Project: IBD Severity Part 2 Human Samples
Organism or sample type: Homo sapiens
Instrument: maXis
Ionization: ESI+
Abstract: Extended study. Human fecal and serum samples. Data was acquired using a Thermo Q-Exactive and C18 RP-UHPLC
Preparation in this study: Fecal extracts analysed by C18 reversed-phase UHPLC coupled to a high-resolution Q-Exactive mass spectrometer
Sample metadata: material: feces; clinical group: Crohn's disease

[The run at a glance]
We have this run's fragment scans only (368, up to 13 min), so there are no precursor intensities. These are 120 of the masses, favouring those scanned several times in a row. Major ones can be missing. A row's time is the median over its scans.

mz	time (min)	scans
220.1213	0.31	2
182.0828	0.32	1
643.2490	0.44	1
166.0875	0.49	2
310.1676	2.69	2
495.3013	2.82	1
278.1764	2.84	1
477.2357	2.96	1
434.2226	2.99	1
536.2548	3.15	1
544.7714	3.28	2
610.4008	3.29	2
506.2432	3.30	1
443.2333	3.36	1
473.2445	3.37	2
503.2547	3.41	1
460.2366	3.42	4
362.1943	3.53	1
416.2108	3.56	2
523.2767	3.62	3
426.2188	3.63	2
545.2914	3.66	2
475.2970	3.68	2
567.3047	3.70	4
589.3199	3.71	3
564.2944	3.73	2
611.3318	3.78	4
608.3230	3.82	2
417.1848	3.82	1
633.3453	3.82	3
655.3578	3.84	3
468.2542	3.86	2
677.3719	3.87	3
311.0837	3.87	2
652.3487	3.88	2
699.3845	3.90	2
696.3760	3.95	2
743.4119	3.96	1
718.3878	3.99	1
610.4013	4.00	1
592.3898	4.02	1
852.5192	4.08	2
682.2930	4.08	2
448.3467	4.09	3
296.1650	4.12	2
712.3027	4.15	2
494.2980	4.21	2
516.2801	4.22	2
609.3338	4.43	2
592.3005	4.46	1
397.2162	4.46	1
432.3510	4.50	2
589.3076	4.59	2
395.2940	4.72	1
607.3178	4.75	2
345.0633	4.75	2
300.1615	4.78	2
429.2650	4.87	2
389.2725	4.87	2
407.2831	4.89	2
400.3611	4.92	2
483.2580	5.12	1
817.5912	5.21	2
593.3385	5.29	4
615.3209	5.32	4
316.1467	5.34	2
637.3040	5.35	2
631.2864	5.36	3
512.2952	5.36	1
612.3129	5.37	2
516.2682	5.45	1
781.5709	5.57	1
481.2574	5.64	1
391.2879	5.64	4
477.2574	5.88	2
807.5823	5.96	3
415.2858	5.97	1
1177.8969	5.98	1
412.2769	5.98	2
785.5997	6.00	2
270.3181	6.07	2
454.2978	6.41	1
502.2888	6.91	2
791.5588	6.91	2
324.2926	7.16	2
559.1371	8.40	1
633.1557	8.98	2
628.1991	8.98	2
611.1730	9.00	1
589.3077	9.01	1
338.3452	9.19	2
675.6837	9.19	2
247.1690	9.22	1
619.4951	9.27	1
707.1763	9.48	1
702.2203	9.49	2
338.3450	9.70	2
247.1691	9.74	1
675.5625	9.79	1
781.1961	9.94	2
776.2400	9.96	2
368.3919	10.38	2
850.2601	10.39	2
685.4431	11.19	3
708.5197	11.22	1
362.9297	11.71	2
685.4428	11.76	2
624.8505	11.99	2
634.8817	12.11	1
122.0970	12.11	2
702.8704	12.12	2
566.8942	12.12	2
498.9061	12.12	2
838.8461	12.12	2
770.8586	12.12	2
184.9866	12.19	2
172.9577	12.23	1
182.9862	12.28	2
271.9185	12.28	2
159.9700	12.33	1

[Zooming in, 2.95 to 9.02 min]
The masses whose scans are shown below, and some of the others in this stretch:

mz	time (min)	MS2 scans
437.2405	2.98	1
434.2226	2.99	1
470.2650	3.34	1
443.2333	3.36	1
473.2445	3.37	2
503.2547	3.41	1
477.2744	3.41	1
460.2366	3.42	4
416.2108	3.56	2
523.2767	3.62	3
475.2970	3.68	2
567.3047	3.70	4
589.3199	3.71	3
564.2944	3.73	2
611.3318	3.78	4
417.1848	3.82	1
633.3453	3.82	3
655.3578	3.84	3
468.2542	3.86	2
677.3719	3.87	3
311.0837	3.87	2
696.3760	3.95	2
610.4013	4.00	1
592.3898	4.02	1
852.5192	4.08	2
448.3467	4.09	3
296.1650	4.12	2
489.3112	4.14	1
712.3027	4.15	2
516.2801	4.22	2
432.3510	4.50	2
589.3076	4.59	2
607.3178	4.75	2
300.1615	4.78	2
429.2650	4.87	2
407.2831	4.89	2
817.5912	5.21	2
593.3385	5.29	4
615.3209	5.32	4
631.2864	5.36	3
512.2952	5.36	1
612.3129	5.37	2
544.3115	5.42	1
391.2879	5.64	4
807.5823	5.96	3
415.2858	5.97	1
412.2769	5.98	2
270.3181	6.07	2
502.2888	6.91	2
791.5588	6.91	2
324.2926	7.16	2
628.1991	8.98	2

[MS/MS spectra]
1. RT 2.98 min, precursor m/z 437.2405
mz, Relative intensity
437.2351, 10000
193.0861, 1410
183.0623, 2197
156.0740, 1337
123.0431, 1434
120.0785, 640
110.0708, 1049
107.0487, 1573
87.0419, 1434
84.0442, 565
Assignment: Small ions: 110.0708 C5H8N3+, 107.0487 C7H7O+, 84.0442 C4H6NO+. Often a marker: 110.0708 (histidine immonium), 84.0442 (glutamate or glutamine fragment); isomers are possible. No confident formula. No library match.

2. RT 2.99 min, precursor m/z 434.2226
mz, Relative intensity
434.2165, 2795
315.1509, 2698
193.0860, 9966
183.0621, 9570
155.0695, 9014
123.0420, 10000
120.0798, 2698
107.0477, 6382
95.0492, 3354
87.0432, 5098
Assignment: Small ions: 155.0695 C8H11O3+, 120.0798 C8H10N+, 95.0492 C6H7O+, 87.0432 C4H7O2+. Often a marker: 120.0798 (phenylalanine immonium); isomers are possible. No confident formula. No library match.

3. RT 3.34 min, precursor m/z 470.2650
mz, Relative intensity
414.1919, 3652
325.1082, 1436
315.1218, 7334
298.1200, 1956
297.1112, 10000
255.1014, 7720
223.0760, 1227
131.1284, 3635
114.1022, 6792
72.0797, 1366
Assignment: Likely formula C21H35N5O7 ([M+H]+, ion C21H36N5O7+). This scan alone may not settle the call.
Peaks: m/z 72.0797 C4H10N+; m/z 114.1022 C5H12N3+; m/z 131.1284 C5H15N4+; m/z 255.1014 C16H15O3+; m/z 297.1112 C18H17O4+; m/z 298.1200 C18H18O4+•; m/z 315.1218 C18H19O5+
Possible structures for C21H35N5O7 [M+H]+ (probability): CC(C)CC(NC(=O)C(CCC(N)=O)NC(=O)C(NC(=O)C1CCC(=O)N1)C(C)C)C(=O)O (in silico) (0.06); CCC(C)C(NC(=O)C(CCC(N)=O)NC(=O)C(NC(=O)C1CCC(=O)N1)C(C)C)C(=O)O (in silico) (0.06); something else (0.88)

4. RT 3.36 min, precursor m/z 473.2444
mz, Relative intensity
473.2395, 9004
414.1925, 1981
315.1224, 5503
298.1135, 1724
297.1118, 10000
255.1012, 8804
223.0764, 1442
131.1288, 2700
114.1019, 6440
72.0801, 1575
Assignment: Small ions: 131.1288 C5H15N4+, 114.1019 C5H12N3+, 72.0801 C4H10N+. No confident formula. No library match.

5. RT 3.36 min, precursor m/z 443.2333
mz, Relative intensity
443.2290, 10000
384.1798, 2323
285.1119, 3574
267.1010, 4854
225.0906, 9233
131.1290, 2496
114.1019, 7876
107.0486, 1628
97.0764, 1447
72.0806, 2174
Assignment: Likely formula C23H30N4O5 ([M+H]+, ion C23H31N4O5+).
Peaks: m/z 72.0806 C4H10N+; m/z 97.0764 C5H9N2+; m/z 107.0486 C7H7O+; m/z 114.1019 C5H12N3+; m/z 131.1290 C5H15N4+; m/z 225.0906 C15H13O2+; m/z 267.1010 C17H15O3+; m/z 285.1119 C17H17O4+; m/z 384.1798 C22H26NO5+; m/z 443.2290 C23H31N4O5+ precursor

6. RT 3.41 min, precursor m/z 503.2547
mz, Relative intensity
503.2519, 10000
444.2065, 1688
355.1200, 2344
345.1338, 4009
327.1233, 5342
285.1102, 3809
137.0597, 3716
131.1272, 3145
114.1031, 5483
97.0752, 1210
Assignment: Small ions: 137.0597 C8H9O2+, 97.0752 C5H9N2+. Ranked ion formulas (unconfirmed): C25H35N4O7+ 0.26. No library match.

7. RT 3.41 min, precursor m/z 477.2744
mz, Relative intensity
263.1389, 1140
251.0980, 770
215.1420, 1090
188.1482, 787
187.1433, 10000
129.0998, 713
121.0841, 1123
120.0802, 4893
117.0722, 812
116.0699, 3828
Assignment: Likely formula C24H36N4O6 ([M+H]+, ion C24H37N4O6+). Likely class: Polypeptides.
Peaks: m/z 116.0699 C5H10NO2+; m/z 120.0802 C8H10N+; m/z 187.1433 C9H19N2O2+; m/z 215.1420 C15H19O+; m/z 251.0980 C7H15N4O6+; m/z 263.1389 C14H19N2O3+
Possible structures for C24H36N4O6 [M+H]+ (probability): CCC(C)C(NC(=O)C(N)C(C)O)C(=O)NC(Cc1ccccc1)C(=O)N1CCCC1C(=O)O (in silico) (0.13); CC(C)CC(NC(=O)C(N)C(C)O)C(=O)NC(Cc1ccccc1)C(=O)N1CCCC1C(=O)O (in silico) (0.08); something else (0.79)

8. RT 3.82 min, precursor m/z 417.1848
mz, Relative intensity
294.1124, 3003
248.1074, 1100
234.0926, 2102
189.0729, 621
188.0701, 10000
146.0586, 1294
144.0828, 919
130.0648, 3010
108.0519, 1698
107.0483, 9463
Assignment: Likely formula C25H24N2O4 ([M+H]+, ion C25H25N2O4+).
Peaks: m/z 107.0483 C7H7O+; m/z 130.0648 C9H8N+; m/z 146.0586 C9H8NO+; m/z 188.0701 C11H10NO2+; m/z 294.1124 C18H16NO3+

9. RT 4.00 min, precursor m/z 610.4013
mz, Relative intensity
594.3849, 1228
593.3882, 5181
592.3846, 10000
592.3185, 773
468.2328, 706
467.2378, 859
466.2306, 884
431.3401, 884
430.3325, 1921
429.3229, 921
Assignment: Neutral losses: H2O to 592.3846, C6H12O6 to 430.3325. No confident formula. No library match.

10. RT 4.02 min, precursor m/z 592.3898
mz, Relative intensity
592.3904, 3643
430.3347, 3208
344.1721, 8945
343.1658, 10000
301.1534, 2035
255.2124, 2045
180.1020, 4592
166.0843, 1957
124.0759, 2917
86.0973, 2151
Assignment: Ion formula probably C33H54NO8+. This spectrum alone may not be enough to confirm it.

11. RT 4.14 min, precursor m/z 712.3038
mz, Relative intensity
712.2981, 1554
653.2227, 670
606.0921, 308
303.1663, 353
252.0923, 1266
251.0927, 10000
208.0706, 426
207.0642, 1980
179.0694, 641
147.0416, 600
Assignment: No confident formula. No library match.

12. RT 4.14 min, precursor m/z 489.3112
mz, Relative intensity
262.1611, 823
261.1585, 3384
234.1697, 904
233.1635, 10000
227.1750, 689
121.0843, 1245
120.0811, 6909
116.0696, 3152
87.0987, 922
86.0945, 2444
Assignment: Likely formula C26H40N4O5 ([M+H]+, ion C26H41N4O5+). Likely class: Polypeptides.
Peaks: m/z 116.0696 C5H10NO2+; m/z 120.0811 C8H10N+; m/z 227.1750 C12H23N2O2+; m/z 233.1635 C14H21N2O+; m/z 261.1585 C15H21N2O2+

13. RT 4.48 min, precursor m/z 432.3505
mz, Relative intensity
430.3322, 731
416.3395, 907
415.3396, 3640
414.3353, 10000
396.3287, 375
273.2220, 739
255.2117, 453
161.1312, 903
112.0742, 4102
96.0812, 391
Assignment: Composition C27H46NO3+; not identified further. This scan alone may not settle the call.
Peaks: m/z 161.1312 C12H17+; m/z 414.3353 C27H44NO2+

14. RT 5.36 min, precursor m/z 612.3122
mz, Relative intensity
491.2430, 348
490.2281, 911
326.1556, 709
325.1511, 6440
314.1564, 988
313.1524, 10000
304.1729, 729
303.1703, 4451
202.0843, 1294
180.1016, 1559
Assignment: Ion formula probably C36H42N3O6+. This ion alone may not settle the call.
Peaks: m/z 180.1016 C10H14NO2+; m/z 303.1703 C17H23N2O3+; m/z 313.1524 C18H21N2O3+; m/z 325.1511 C16H23NO6+•

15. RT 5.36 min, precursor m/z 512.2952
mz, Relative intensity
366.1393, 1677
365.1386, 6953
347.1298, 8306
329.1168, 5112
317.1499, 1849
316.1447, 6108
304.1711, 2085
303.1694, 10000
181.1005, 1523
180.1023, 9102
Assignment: No confident formula. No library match.

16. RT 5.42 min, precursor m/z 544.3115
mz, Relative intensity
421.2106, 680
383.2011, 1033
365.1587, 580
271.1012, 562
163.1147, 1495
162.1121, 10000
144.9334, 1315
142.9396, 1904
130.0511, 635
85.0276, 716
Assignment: Small ions: 162.1121 C7H16NO3+, 85.0276 C4H5O2+. No confident formula. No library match.

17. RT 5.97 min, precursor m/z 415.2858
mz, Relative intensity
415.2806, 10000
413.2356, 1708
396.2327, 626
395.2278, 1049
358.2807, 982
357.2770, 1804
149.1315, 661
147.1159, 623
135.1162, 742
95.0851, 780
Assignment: Composition C24H40NaO4+; not identified further. May be an in-source fragment.
Peaks: m/z 95.0851 C7H11+; m/z 135.1162 C10H15+; m/z 147.1159 C11H15+; m/z 149.1315 C11H17+; m/z 357.2770 C24H37O2+; m/z 415.2806 C24H40NaO4+ precursor

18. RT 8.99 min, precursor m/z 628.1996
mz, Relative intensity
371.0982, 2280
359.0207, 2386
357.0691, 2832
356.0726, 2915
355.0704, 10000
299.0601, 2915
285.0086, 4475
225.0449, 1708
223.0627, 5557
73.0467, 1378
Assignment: Likely siloxane background ion.

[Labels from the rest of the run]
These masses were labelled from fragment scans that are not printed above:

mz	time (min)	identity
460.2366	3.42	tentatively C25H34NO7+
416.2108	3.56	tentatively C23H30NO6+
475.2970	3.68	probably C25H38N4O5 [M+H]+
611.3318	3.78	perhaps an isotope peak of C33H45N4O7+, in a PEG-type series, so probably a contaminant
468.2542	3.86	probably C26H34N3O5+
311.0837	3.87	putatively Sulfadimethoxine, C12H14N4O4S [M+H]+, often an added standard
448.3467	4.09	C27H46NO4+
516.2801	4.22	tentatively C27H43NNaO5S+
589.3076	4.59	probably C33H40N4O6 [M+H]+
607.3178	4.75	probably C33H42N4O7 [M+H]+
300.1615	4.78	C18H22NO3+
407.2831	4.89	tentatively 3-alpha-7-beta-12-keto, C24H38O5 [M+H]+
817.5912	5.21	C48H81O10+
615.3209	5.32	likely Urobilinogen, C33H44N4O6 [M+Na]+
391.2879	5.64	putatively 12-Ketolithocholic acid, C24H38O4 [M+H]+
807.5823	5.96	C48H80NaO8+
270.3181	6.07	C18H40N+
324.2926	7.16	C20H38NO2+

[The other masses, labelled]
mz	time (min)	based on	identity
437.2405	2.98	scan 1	unknown
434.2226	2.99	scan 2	unknown
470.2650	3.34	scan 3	probably C21H35N5O7 [M+H]+
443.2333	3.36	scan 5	probably C23H30N4O5 [M+H]+
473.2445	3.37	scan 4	unknown
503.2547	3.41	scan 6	unknown
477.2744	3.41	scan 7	probably C24H36N4O6 [M+H]+
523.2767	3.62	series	probably a PEG-type polymer or detergent, in a series with steps of C2H4O
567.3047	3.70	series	probably a PEG-type polymer or detergent, in a series with steps of C2H4O
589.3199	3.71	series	probably a PEG-type polymer or detergent, in a series with steps of C2H4O
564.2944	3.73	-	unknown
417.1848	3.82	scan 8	probably C25H24N2O4 [M+H]+
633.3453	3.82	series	probably a PEG-type polymer or detergent, in a series with steps of C2H4O
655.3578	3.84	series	probably a PEG-type polymer or detergent, in a series with steps of C2H4O
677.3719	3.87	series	probably a PEG-type polymer or detergent, in a series with steps of C2H4O
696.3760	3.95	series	probably a PEG-type polymer or detergent, in a series with steps of C2H4O
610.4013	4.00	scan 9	unknown
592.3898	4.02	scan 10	tentatively C33H54NO8+
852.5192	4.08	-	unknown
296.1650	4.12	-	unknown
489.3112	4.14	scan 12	probably C26H40N4O5 [M+H]+
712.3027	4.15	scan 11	unknown
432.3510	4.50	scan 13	probably C27H46NO3+
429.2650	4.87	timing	probably [M+Na]+ of the molecule that gives 407.2831 (tentatively 3-alpha-7-beta-12-keto)
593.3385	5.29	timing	probably [M+H]+ of the molecule that gives 615.3209 (likely Urobilinogen)
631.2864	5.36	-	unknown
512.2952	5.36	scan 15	unknown
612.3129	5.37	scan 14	tentatively C36H42N3O6+
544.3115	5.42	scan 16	unknown
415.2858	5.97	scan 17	C24H40NaO4+
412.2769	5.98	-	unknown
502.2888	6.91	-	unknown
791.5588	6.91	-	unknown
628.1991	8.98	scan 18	probably a siloxane background ion

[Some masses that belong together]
- At 4.89 min, 2 masses probably come from one molecule, tentatively 3-alpha-7-beta-12-keto (C24H38O5): 407.2831 [M+H]+ and 429.2650 [M+Na]+.
- At 5.32 min, 2 masses probably come from one molecule, likely Urobilinogen (C33H44N4O6): 615.3209 [M+Na]+ and 593.3385 [M+H]+.